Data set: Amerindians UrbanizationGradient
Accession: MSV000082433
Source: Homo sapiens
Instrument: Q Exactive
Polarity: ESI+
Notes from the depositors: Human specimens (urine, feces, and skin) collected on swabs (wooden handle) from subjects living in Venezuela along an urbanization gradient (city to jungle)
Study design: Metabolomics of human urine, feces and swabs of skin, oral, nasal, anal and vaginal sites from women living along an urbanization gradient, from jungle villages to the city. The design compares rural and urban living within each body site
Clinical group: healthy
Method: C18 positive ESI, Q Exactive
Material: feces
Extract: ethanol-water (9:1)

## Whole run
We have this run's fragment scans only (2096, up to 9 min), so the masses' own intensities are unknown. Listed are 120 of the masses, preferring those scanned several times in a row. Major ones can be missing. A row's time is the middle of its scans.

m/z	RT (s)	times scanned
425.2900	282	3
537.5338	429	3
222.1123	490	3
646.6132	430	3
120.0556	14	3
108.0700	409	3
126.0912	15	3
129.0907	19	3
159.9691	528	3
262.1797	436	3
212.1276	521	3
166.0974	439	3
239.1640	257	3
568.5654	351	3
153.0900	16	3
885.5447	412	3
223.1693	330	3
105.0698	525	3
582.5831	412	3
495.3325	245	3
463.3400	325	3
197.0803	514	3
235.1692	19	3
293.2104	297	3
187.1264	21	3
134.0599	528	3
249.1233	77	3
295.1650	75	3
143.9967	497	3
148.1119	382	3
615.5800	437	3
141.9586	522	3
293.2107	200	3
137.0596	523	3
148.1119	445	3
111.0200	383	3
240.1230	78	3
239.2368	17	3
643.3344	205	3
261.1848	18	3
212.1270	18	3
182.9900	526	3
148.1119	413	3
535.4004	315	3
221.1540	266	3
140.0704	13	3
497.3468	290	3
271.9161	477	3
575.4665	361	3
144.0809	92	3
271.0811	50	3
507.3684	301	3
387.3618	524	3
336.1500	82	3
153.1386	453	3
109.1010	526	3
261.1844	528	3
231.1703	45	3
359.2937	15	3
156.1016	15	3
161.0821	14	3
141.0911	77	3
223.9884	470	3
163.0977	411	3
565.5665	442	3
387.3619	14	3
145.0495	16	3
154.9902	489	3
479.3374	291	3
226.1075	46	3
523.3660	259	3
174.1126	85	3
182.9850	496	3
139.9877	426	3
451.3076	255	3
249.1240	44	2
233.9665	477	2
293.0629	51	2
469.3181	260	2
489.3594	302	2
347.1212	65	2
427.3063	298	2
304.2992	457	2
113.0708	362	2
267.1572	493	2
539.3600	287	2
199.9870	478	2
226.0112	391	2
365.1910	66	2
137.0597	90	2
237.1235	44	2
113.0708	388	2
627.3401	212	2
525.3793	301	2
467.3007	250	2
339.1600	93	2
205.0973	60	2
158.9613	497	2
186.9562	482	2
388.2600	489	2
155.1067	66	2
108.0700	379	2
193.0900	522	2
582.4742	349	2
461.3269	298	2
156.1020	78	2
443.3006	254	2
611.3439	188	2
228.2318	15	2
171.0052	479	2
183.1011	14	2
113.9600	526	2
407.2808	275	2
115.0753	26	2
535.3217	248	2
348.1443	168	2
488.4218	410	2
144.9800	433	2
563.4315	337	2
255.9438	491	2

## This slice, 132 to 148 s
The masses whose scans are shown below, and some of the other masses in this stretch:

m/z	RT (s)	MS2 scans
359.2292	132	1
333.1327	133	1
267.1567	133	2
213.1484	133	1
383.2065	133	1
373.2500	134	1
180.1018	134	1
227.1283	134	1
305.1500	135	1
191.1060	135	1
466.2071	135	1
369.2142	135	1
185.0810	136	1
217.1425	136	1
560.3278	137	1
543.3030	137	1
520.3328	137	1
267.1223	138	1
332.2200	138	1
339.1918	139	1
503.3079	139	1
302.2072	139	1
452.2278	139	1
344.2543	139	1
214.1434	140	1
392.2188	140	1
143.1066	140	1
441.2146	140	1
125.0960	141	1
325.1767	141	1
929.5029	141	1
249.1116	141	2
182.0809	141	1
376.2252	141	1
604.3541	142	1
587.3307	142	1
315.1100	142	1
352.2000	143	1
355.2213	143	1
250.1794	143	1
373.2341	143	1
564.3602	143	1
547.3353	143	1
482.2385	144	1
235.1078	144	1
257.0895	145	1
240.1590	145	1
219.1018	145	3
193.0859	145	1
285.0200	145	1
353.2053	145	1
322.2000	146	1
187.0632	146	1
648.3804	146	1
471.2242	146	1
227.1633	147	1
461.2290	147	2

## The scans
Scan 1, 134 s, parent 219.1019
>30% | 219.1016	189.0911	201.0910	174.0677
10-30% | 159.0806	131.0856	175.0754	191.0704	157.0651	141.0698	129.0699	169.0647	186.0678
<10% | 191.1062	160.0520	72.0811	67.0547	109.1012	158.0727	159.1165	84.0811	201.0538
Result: The ion is C13H15O3+. Confidence 1.00.
Assigned peaks:
  67.0547: C5H7+
  129.0699: C10H9+ (loss of C3H6O3)
  131.0856: C10H11+ (loss of C3H4O3)
  141.0698: C11H9+ (loss of C2H6O3)
  157.0651: C11H9O+ (loss of C2H6O2)
  159.0806: C11H11O+ (loss of C2H4O2)
  169.0647: C12H9O+
  174.0677: C11H10O2+•
  175.0754: C11H11O2+ (loss of C2H4O)
  186.0678: C12H10O2+•
  189.0911: C12H13O2+ (loss of CH2O)
  191.0704: C11H11O3+ (loss of C2H4)
  191.1062: C12H15O2+ (loss of CO)
  201.0910: C13H13O2+ (loss of H2O)
  219.1016: precursor

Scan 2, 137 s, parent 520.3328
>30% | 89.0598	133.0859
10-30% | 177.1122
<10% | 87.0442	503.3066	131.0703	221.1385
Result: [M+NH4]+, C22H46O12, OCCOCCOCCOCCOCCOCCOCCOCCOCCOCCOCCO, undecaethylene glycol [level 2].
Assigned peaks:
  87.0442: C4H7O2+
  89.0598: C4H9O2+ (piece *CCOCCO)
  131.0703: C6H11O3+
  133.0859: C6H13O3+ (piece *CCOCCOCCO)
  177.1122: C8H17O4+ (piece *CCOCCOCCOCCO)
  221.1385: C10H21O5+ (piece *CCOCCOCCOCCOCCO)
  503.3066: C22H47O12+ (loss of NH3)

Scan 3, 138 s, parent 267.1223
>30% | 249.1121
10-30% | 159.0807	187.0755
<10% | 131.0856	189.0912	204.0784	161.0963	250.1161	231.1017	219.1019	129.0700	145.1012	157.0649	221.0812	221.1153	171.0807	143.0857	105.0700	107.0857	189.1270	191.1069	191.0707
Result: C14H19O5+; most likely C14H18O5 as [M+H]+. No structure assigned. Confidence 0.92.
Assigned peaks:
  129.0700: C10H9+
  131.0856: C10H11+
  145.1012: C11H13+
  159.0807: C11H11O+
  161.0963: C11H13O+
  187.0755: C12H11O2+
  189.0912: C12H13O2+ (loss of C2H6O3)
  219.1019: C13H15O3+ (loss of CH4O2)
  231.1017: C14H15O3+ (loss of 2 H2O)
  249.1121: C14H17O4+ (loss of H2O)

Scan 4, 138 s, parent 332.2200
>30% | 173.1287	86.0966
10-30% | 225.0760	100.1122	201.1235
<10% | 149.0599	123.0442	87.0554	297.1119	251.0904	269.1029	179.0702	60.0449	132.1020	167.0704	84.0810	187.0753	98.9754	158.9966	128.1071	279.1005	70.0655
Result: Tentatively Ser-Ile-Ile, CCC(C)C(NC(=O)C(NC(=O)C(N)CO)C(C)CC)C(=O)O or a related isomer (C15H29N3O5, [M+H]+). Confidence 0.51. Class: Carboxylic acids and derivatives.
Assigned peaks:
  60.0449: C2H6NO+
  84.0810: C5H10N+
  86.0966: C5H12N+
  87.0554: C3H7N2O+
  100.1122: C6H14N+
  123.0442: C7H7O2+
  132.1020: C6H14NO2+
  149.0599: C9H9O2+
  167.0704: C9H11O3+
  173.1287: C8H17N2O2+
  179.0702: C10H11O3+
  201.1235: C9H17N2O3+
Ranked candidates for C15H29N3O5 [M+H]+:
  Ser-Ile-Ile, CCC(C)C(NC(=O)C(NC(=O)C(N)CO)C(C)CC)C(=O)O: 8%
  Ser-Leu-Leu, CC(C)CC(NC(=O)C(CC(C)C)NC(=O)C(N)CO)C(=O)O: 4%
  Ser-Ile-Leu, CCC(C)C(NC(=O)C(N)CO)C(=O)NC(CC(C)C)C(=O)O: 3%
  none of these: 85%

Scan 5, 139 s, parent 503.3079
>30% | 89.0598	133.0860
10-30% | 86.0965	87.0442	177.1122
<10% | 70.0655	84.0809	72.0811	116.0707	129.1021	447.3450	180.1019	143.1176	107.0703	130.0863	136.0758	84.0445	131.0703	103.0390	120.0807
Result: Appears at about the same time as scan 2, and the two masses fit one molecule, C22H46O12, as [M+NH4]+ there and [M+H]+ here. Without that clue: Fragments with one fitting formula: 89.0598 C4H9O2+, 87.0442 C4H7O2+, 86.0965 C5H12N+, 84.0809 C5H10N+, 72.0811 C4H10N+, 70.0655 C4H8N+. Formula: undetermined. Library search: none.

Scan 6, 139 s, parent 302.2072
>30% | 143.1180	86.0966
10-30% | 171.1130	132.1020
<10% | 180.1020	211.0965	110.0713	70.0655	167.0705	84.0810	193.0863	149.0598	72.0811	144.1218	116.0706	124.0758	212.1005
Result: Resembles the [M+H]+ spectrum of ValylIsoleucine (CCC(C)C(NC(=O)C(N)C(C)C)C(=O)O, m/z 231.1703); the precursor differs by +C3H5NO. 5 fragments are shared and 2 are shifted. So [M+H]+ of C14H27N3O4. The link is tentative.
Assigned peaks:
  70.0655: C4H8N+
  72.0811: C4H10N+
  84.0810: C5H10N+
  86.0966: C5H12N+
  116.0706: C5H10NO2+
  132.1020: C6H14NO2+
  143.1180: C7H15N2O+

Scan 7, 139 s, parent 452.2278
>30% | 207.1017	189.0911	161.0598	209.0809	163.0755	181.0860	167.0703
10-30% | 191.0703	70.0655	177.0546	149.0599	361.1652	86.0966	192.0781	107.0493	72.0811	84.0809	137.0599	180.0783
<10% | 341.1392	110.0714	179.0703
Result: The ion is C23H34NO8+. Confidence 0.97.
Assigned peaks:
  107.0493: C7H7O+
  137.0599: C8H9O2+
  149.0599: C9H9O2+
  161.0598: C10H9O2+
  163.0755: C10H11O2+
  167.0703: C9H11O3+
  177.0546: C10H9O3+
  179.0703: C10H11O3+
  180.0783: C10H12O3+•
  181.0860: C10H13O3+
  189.0911: C12H13O2+
  191.0703: C11H11O3+
  192.0781: C11H12O3+•
  207.1017: C12H15O3+
  209.0809: C11H13O4+
  341.1392: C20H21O5+
  361.1652: C20H25O6+ (loss of C3H9NO2)

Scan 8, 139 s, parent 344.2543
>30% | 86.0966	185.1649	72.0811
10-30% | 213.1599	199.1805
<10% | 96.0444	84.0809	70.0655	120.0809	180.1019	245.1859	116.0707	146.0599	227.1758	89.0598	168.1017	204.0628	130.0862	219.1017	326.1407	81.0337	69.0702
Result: C17H34N3O4+; most likely C17H33N3O4 as [M+H]+. No structure assigned. Confidence 0.96. Class: Polypeptides.
Assigned peaks:
  70.0655: C4H8N+
  72.0811: C4H10N+
  84.0809: C5H10N+
  86.0966: C5H12N+
  96.0444: C5H6NO+
  116.0707: C5H10NO2+
  120.0809: C8H10N+
  146.0599: C9H8NO+
  180.1019: C10H14NO2+
  185.1649: C10H21N2O+
  199.1805: C11H23N2O+
  213.1599: C11H21N2O2+
  245.1859: C12H25N2O3+ (loss of C5H9NO)
Ranked candidates for C17H33N3O4 [M+H]+:
  Val-Ile-Ile, CCC(C)C(NC(=O)C(NC(=O)C(N)C(C)C)C(C)CC)C(=O)O: 6%
  Val-Ile-Leu, CCC(C)C(NC(=O)C(N)C(C)C)C(=O)NC(CC(C)C)C(=O)O: 4%
  Val-Leu-Ile, CCC(C)C(NC(=O)C(CC(C)C)NC(=O)C(N)C(C)C)C(=O)O: 3%
  none of these: 87%

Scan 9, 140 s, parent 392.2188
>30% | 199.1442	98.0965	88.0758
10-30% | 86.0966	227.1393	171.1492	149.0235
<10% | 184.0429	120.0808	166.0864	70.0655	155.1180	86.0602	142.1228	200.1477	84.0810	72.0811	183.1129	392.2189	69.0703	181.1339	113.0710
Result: Best ion formula, uncertain: C20H30N3O5+. Confidence 0.62.
Assigned peaks:
  70.0655: C4H8N+
  86.0602: C4H8NO+
  86.0966: C5H12N+
  88.0758: C4H10NO+
  98.0965: C6H12N+
  120.0808: C8H10N+
  142.1228: C8H16NO+
  149.0235: C8H5O3+
  155.1180: C8H15N2O+
  166.0864: C9H12NO2+
  171.1492: C9H19N2O+
  199.1442: C10H19N2O2+
  227.1393: C11H19N2O3+
  392.2189: precursor

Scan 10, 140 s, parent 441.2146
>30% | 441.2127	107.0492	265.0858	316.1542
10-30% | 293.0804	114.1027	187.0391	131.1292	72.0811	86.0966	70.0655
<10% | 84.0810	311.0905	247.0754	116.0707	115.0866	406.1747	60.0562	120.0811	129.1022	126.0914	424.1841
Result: C23H29N4O5+; most likely C23H28N4O5 as [M+H]+. No structure assigned. Confidence 0.92.
Assigned peaks:
  70.0655: C4H8N+
  72.0811: C4H10N+
  84.0810: C5H10N+
  86.0966: C5H12N+
  107.0492: C7H7O+
  114.1027: C5H12N3+
  115.0866: C5H11N2O+
  116.0707: C5H10NO2+
  120.0811: C8H10N+
  126.0914: C7H12NO+
  129.1022: C6H13N2O+
  131.1292: C5H15N4+
  187.0391: C11H7O3+
  247.0754: C17H11O2+
  265.0858: C17H13O3+
  293.0804: C18H13O4+
  311.0905: C18H15O5+
  316.1542: C18H22NO4+
  406.1747: C23H24N3O4+ (loss of H2O + NH3)
  424.1841: C23H26N3O5+ (loss of NH3)
  441.2127: precursor

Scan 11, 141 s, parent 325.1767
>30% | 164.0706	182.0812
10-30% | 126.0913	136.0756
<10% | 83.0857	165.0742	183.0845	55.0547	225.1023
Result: Best ion formula, uncertain: C16H25N2O5+. The call may need more than this one scan. Confidence 0.64.
Assigned peaks:
  55.0547: C4H7+
  83.0857: C6H11+
  126.0913: C7H12NO+
  136.0756: C8H10NO+
  164.0706: C9H10NO2+
  182.0812: C9H12NO3+

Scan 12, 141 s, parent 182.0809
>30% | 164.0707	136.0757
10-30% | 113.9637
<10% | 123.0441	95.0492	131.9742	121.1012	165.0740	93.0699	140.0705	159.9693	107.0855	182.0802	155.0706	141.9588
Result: The ion is C9H12NO3+. Confidence 0.99.
Assigned peaks:
  95.0492: C6H7O+ (loss of C3H5NO2)
  123.0441: C7H7O2+ (loss of C2H5NO)
  136.0757: C8H10NO+ (loss of CH2O2)
  164.0707: C9H10NO2+ (loss of H2O)
  182.0802: precursor

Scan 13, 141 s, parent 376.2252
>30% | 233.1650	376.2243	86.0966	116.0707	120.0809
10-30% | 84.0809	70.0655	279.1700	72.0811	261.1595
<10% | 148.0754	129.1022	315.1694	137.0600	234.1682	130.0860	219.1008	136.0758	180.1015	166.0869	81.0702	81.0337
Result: C20H30N3O4+; most likely C20H29N3O4 as [M+H]+. No structure assigned. Confidence 0.84.
Assigned peaks:
  70.0655: C4H8N+
  72.0811: C4H10N+
  81.0337: C5H5O+
  81.0702: C6H9+
  84.0809: C5H10N+
  86.0966: C5H12N+
  116.0707: C5H10NO2+
  120.0809: C8H10N+
  129.1022: C6H13N2O+
  130.0860: C6H12NO2+
  136.0758: C8H10NO+
  137.0600: C8H9O2+
  148.0754: C9H10NO+
  166.0869: C9H12NO2+
  180.1015: C10H14NO2+
  219.1008: C13H15O3+
  233.1650: C14H21N2O+
  261.1595: C15H21N2O2+
  279.1700: C15H23N2O3+ (loss of C5H7NO)
  315.1694: C18H23N2O3+ (loss of C2H7NO)
  376.2243: precursor
Ranked candidates for C20H29N3O4 [M+H]+:
  Phe-Ile-Pro, CCC(C)C(NC(=O)C(N)Cc1ccccc1)C(=O)N1CCCC1C(=O)O: 5%
  Leu-Phe-Pro, CC(C)CC(N)C(=O)NC(Cc1ccccc1)C(=O)N1CCCC1C(=O)O: 4%
  Phe-Leu-Pro, CC(C)CC(NC(=O)C(N)Cc1ccccc1)C(=O)N1CCCC1C(=O)O: 4%
  Ile-Phe-Pro, CCC(C)C(N)C(=O)NC(Cc1ccccc1)C(=O)N1CCCC1C(=O)O: 4%
  none of these: 83%

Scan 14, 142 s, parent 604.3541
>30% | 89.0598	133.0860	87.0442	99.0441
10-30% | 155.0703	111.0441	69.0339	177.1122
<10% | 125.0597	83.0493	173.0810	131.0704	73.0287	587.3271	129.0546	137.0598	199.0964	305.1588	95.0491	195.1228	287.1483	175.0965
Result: C26H54NO14+; most likely C26H50O14 as [M+NH4]+. No structure assigned. Confidence 0.97.
Assigned peaks:
  69.0339: C4H5O+
  73.0287: C3H5O2+
  83.0493: C5H7O+
  87.0442: C4H7O2+
  89.0598: C4H9O2+
  99.0441: C5H7O2+
  111.0441: C6H7O2+
  125.0597: C7H9O2+
  129.0546: C6H9O3+
  131.0704: C6H11O3+
  133.0860: C6H13O3+
  137.0598: C8H9O2+
  155.0703: C8H11O3+
  173.0810: C8H13O4+
  177.1122: C8H17O4+
  587.3271: C26H51O14+ (loss of NH3)

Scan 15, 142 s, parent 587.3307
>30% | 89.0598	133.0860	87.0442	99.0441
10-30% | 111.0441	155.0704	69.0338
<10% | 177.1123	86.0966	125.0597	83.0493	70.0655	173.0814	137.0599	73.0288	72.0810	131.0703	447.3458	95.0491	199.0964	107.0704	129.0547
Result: Appears at about the same time as scan 14, and the two masses fit one molecule, C26H50O14, as [M+NH4]+ there and [M+H]+ here. The ion is then C26H51O14+.
Assigned peaks:
  69.0338: C4H5O+
  73.0288: C3H5O2+
  83.0493: C5H7O+
  87.0442: C4H7O2+
  89.0598: C4H9O2+
  95.0491: C6H7O+
  99.0441: C5H7O2+
  111.0441: C6H7O2+
  125.0597: C7H9O2+
  131.0703: C6H11O3+
  133.0860: C6H13O3+
  137.0599: C8H9O2+
  155.0704: C8H11O3+
  173.0814: C8H13O4+
  177.1123: C8H17O4+
  199.0964: C10H15O4+
Ranked candidates for C26H50O14 [M+H]+:
  OCCOCCOCCOCCOCCOC1COC2C(OCCOCCOCCOCCOCCO)COC12 (in silico): 7%
  O=C(CCCCC(=O)OCCOCCOCCOCCOCCO)OCCOCCOCCOCCOCCO (in silico): 3%
  none of these: 90%

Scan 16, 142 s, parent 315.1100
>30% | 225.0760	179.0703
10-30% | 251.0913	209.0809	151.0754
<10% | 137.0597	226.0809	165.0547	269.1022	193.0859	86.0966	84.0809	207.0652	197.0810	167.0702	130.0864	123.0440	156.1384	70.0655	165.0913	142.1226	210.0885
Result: C14H19O8+; most likely C14H18O8 as [M+H]+. No structure assigned. Confidence 0.72.
Assigned peaks:
  137.0597: C8H9O2+
  151.0754: C9H11O2+
  165.0547: C9H9O3+
  179.0703: C10H11O3+
  193.0859: C11H13O3+
  207.0652: C11H11O4+
  209.0809: C11H13O4+
  225.0760: C11H13O5+ (loss of C3H6O3)
  251.0913: C13H15O5+ (loss of CH2O2 + H2O)
  269.1022: C13H17O6+ (loss of CH2O2)

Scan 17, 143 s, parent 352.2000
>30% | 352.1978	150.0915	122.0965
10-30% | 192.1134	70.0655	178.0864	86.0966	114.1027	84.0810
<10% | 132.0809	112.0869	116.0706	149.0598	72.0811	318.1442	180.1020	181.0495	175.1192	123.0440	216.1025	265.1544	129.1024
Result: Fragments with one fitting formula: 132.0809 C9H10N+, 122.0965 C8H12N+, 116.0706 C5H10NO2+, 86.0966 C5H12N+, 84.0810 C5H10N+, 72.0811 C4H10N+, 70.0655 C4H8N+. Formula: undetermined. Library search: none.

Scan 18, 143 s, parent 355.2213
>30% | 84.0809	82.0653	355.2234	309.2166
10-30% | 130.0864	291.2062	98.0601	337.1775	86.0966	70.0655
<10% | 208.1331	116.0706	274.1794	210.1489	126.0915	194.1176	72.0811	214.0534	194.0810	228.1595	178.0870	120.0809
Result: Best ion formula, uncertain: C18H31N2O5+. This ion alone may not settle the call. Confidence 0.83.
Assigned peaks:
  70.0655: C4H8N+
  72.0811: C4H10N+
  82.0653: C5H8N+
  84.0809: C5H10N+
  86.0966: C5H12N+
  98.0601: C5H8NO+
  116.0706: C5H10NO2+
  126.0915: C7H12NO+
  130.0864: C6H12NO2+
  194.0810: C10H12NO3+
  194.1176: C11H16NO2+
  208.1331: C12H18NO2+
  210.1489: C12H20NO2+
  228.1595: C12H22NO3+
  274.1794: C17H24NO2+
  291.2062: C17H27N2O2+ (loss of CH2O2 + H2O)
  309.2166: C17H29N2O3+ (loss of CH2O2)
  355.2234: precursor

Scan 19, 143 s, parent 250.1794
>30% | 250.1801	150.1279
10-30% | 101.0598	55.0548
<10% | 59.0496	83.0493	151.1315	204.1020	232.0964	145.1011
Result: The ion is C15H24NO2+. Confidence 1.00.
Assigned peaks:
  55.0548: C4H7+
  59.0496: C3H7O+
  83.0493: C5H7O+
  101.0598: C5H9O2+
  150.1279: C10H16N+
  250.1801: precursor

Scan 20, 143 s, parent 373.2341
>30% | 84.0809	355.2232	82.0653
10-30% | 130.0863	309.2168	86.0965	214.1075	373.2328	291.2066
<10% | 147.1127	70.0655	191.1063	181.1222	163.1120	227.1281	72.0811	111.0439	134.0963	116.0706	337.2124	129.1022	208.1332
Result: C18H33N2O6+; most likely C18H32N2O6 as [M+H]+. No structure assigned. Confidence 0.93. Class: Carboxylic acids and derivatives.
Assigned peaks:
  70.0655: C4H8N+
  72.0811: C4H10N+
  82.0653: C5H8N+
  84.0809: C5H10N+
  86.0965: C5H12N+
  111.0439: C6H7O2+
  116.0706: C5H10NO2+
  129.1022: C6H13N2O+
  130.0863: C6H12NO2+
  134.0963: C9H12N+
  147.1127: C6H15N2O2+
  163.1120: C11H15O+
  181.1222: C11H17O2+
  191.1063: C12H15O2+
  208.1332: C12H18NO2+
  214.1075: C10H16NO4+
  227.1281: C12H19O4+
  291.2066: C17H27N2O2+
  309.2168: C17H29N2O3+ (loss of CH2O2 + H2O)
  337.2124: C18H29N2O4+ (loss of 2 H2O)
  355.2232: C18H31N2O5+ (loss of H2O)
  373.2328: precursor

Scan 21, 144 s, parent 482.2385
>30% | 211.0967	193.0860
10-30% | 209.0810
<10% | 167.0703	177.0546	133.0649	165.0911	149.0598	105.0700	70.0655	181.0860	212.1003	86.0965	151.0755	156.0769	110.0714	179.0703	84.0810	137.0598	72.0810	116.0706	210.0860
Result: C24H36NO9+; most likely C24H32O9 as [M+NH4]+. No structure assigned. Confidence 0.99.
Assigned peaks:
  133.0649: C9H9O+
  149.0598: C9H9O2+
  165.0911: C10H13O2+
  167.0703: C9H11O3+
  177.0546: C10H9O3+
  193.0860: C11H13O3+
  209.0810: C11H13O4+
  211.0967: C11H15O4+

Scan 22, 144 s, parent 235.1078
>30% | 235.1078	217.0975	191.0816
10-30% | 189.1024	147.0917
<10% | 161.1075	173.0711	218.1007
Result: [M+H]+ of C12H14N2O3; best candidate, uncertain: 4-(2-hydroxyethyl)-6,7-dimethyl-1H-quinoxaline-2,3-dione, Cc1cc2[nH]c(=O)c(=O)n(CCO)c2cc1C. Confidence 0.56.
Assigned peaks:
  147.0917: C9H11N2+ (loss of C3H4O3)
  161.1075: C10H13N2+ (loss of C2H2O3)
  173.0711: C10H9N2O+ (loss of C2H6O2)
  189.1024: C11H13N2O+ (loss of CH2O2)
  191.0816: C10H11N2O2+ (loss of C2H4O)
  217.0975: C12H13N2O2+ (loss of H2O)
  235.1078: precursor
Ranked candidates for C12H14N2O3 [M+H]+:
  4-(2-hydroxyethyl)-6,7-dimethyl-1H-quinoxaline-2,3-dione, Cc1cc2[nH]c(=O)c(=O)n(CCO)c2cc1C: 56%
  none of these: 44%

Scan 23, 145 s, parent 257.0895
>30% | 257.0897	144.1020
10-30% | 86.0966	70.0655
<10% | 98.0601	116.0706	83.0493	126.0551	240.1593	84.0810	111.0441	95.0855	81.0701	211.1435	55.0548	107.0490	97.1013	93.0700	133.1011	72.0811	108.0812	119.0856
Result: Elutes with scan 22, and together they fit one molecule, C12H14N2O3, as [M+H]+ there and [M+Na]+ here. That would make the ion C12H14N2NaO3+.
Assigned peaks:
  55.0548: C4H7+
  70.0655: C4H8N+
  72.0811: C4H10N+
  81.0701: C6H9+
  83.0493: C5H7O+
  84.0810: C5H10N+
  93.0700: C7H9+
  95.0855: C7H11+
  98.0601: C5H8NO+
  107.0490: C7H7O+
  108.0812: C7H10N+
  111.0441: C6H7O2+
  116.0706: C5H10NO2+
  119.0856: C9H11+
  126.0551: C6H8NO2+
  133.1011: C10H13+
  257.0897: precursor

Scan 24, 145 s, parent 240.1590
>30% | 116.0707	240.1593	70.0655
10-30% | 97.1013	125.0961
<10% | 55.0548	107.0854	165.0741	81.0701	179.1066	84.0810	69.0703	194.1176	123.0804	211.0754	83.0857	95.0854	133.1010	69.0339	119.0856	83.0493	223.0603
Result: Level 3: related to the [M+H-H2O]+ ion of 3-hydroxylauroyl proline, CCCCCCCCCC(O)CC(=O)N1CCCC1C(=O)O, with -C4H8 (-56.0626 Da). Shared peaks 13, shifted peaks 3. Ion formula C13H22NO3+. The link is tentative.
Assigned peaks:
  55.0548: C4H7+
  69.0703: C5H9+
  70.0655: C4H8N+
  81.0701: C6H9+
  83.0857: C6H11+
  95.0854: C7H11+
  97.1013: C7H13+
  107.0854: C8H11+
  116.0707: C5H10NO2+
  125.0961: C8H13O+
  240.1593: precursor

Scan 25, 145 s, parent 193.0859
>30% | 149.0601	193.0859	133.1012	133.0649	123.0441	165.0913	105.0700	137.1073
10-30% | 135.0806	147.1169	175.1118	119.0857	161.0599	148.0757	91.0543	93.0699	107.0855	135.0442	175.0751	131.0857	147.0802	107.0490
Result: The ion is C11H13O3+. Confidence 1.00.
Assigned peaks:
  91.0543: C7H7+
  93.0699: C7H9+
  105.0700: C8H9+ (loss of C3H4O3)
  107.0490: C7H7O+ (loss of C4H6O2)
  107.0855: C8H11+ (loss of C3H2O3)
  119.0857: C9H11+ (loss of C2H2O3)
  123.0441: C7H7O2+ (loss of C4H6O)
  131.0857: C10H11+ (loss of CH2O3)
  133.0649: C9H9O+ (loss of C2H4O2)
  135.0442: C8H7O2+ (loss of C3H6O)
  135.0806: C9H11O+ (loss of C2H2O2)
  147.0802: C10H11O+ (loss of CH2O2)
  149.0601: C9H9O2+ (loss of C2H4O)
  161.0599: C10H9O2+ (loss of CH4O)
  165.0913: C10H13O2+ (loss of CO)
  175.0751: C11H11O2+ (loss of H2O)
  193.0859: precursor

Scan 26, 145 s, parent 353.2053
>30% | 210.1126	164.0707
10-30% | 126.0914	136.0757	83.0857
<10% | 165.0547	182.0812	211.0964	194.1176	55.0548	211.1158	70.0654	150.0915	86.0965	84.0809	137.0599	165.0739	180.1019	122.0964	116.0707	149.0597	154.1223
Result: Best ion formula, uncertain: C18H29N2O5+. This scan alone may not settle the call. Confidence 0.52.
Assigned peaks:
  55.0548: C4H7+
  70.0654: C4H8N+
  83.0857: C6H11+
  126.0914: C7H12NO+
  136.0757: C8H10NO+
  164.0707: C9H10NO2+
  165.0547: C9H9O3+
  182.0812: C9H12NO3+
  194.1176: C11H16NO2+
  210.1126: C11H16NO3+
  211.0964: C11H15O4+

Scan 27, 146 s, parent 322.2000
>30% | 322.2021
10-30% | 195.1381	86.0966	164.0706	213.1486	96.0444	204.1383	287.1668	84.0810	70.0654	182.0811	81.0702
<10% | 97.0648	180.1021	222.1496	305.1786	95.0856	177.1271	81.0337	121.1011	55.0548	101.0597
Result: Best ion formula, uncertain: C18H28NO4+. Confidence 0.70.
Assigned peaks:
  55.0548: C4H7+
  70.0654: C4H8N+
  81.0337: C5H5O+
  81.0702: C6H9+
  84.0810: C5H10N+
  86.0966: C5H12N+
  95.0856: C7H11+
  96.0444: C5H6NO+
  97.0648: C6H9O+
  101.0597: C5H9O2+
  164.0706: C9H10NO2+
  177.1271: C12H17O+
  180.1021: C10H14NO2+
  182.0811: C9H12NO3+
  195.1381: C12H19O2+
  204.1383: C13H18NO+
  213.1486: C12H21O3+
  222.1496: C13H20NO2+
  322.2021: precursor

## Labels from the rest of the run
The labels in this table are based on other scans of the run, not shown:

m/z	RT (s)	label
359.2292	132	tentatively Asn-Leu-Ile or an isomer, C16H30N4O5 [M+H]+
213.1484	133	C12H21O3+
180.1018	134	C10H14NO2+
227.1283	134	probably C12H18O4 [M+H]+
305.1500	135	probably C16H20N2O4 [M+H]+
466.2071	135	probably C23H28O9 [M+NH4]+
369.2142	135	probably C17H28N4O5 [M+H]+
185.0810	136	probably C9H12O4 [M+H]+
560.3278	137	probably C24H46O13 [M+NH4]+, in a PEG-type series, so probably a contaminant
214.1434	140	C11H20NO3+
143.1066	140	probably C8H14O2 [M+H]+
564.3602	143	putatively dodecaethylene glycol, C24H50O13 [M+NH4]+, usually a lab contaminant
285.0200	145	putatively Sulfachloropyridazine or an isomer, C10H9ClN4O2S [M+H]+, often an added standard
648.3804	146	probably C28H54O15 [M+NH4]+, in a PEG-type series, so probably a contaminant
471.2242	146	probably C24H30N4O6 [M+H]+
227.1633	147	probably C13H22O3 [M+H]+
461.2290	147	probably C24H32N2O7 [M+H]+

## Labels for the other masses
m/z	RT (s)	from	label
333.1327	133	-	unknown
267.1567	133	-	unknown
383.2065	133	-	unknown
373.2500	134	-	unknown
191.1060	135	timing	probably [M+H-2H2O]+ of the molecule that gives 227.1283 (C12H18O4)
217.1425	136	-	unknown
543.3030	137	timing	probably [M+H]+ of the molecule that gives 560.3278 (C24H46O13), in a PEG-type series, so probably a contaminant
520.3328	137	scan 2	putatively undecaethylene glycol, C22H46O12 [M+NH4]+, usually a lab contaminant
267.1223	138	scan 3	probably C14H18O5 [M+H]+
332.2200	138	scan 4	tentatively Ser-Ile-Ile or an isomer, C15H29N3O5 [M+H]+
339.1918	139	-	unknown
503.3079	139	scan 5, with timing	probably [M+H]+ of the molecule that gives 520.3328 (putatively undecaethylene glycol), usually a lab contaminant
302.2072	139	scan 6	probably C14H27N3O4 [M+H]+
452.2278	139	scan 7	C23H34NO8+
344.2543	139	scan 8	probably C17H33N3O4 [M+H]+
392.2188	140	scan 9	tentatively C20H30N3O5+
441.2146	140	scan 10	probably C23H28N4O5 [M+H]+
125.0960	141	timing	probably [M+H-H2O]+ of the molecule that gives 143.1066 (C8H14O2)
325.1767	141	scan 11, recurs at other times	tentatively C16H25N2O5+ (perhaps background, or a peak's tail)
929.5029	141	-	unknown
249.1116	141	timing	probably [M+H-H2O]+ of the molecule that gives 267.1223 (C14H18O5)
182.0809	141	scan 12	C9H12NO3+
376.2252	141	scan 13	probably C20H29N3O4 [M+H]+
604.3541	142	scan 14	probably C26H50O14 [M+NH4]+, in a PEG-type series, so probably a contaminant
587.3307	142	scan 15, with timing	probably [M+H]+ of the molecule that gives 604.3541 (C26H50O14), in a PEG-type series, so probably a contaminant
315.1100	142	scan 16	probably C14H18O8 [M+H]+
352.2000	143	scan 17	unknown
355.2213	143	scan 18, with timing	probably [M+H-H2O]+ of the molecule that gives 373.2341 (C18H32N2O6)
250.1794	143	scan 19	C15H24NO2+
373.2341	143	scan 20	probably C18H32N2O6 [M+H]+
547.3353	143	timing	probably [M+H]+ of the molecule that gives 564.3602 (putatively dodecaethylene glycol), usually a lab contaminant
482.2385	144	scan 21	probably C24H32O9 [M+NH4]+
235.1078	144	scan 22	tentatively 4-(2-hydroxyethyl)-6,7-dimethyl-1H-quinoxaline-2,3-dione, C12H14N2O3 [M+H]+
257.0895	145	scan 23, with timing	probably [M+Na]+ of the molecule that gives 235.1078 (C12H14N2O3)
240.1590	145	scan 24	C13H22NO3+
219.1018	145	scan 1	C13H15O3+
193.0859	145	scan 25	C11H13O3+
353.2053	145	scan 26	tentatively C18H29N2O5+
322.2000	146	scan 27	tentatively C18H28NO4+
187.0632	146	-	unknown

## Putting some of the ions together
- At 134 s, 2 masses probably come from one molecule, C12H18O4: 227.1283 [M+H]+ and 191.1060 [M+H-2H2O]+.
- At 137 s, 2 masses probably come from one molecule, C24H46O13, in a PEG-type series, so probably a contaminant: 560.3278 [M+NH4]+ and 543.3030 [M+H]+.
- At 137 s, 2 masses probably come from one molecule, putatively undecaethylene glycol (C22H46O12), usually a lab contaminant: 520.3328 [M+NH4]+ and 503.3079 [M+H]+.
- At 138 s, 2 masses probably come from one molecule, C14H18O5: 267.1223 [M+H]+ and 249.1116 [M+H-H2O]+.
- At 140 s, 2 masses probably come from one molecule, C8H14O2: 143.1066 [M+H]+ and 125.0960 [M+H-H2O]+.
- At 142 s, 2 masses probably come from one molecule, C26H50O14, in a PEG-type series, so probably a contaminant: 604.3541 [M+NH4]+ and 587.3307 [M+H]+.
- At 143 s, 2 masses probably come from one molecule, C18H32N2O6: 373.2341 [M+H]+ and 355.2213 [M+H-H2O]+.
- At 143 s, 2 masses probably come from one molecule, putatively dodecaethylene glycol (C24H50O13), usually a lab contaminant: 564.3602 [M+NH4]+ and 547.3353 [M+H]+.
- At 144 s, 2 masses probably come from one molecule, tentatively 4-(2-hydroxyethyl)-6,7-dimethyl-1H-quinoxaline-2,3-dione (C12H14N2O3): 235.1078 [M+H]+ and 257.0895 [M+Na]+.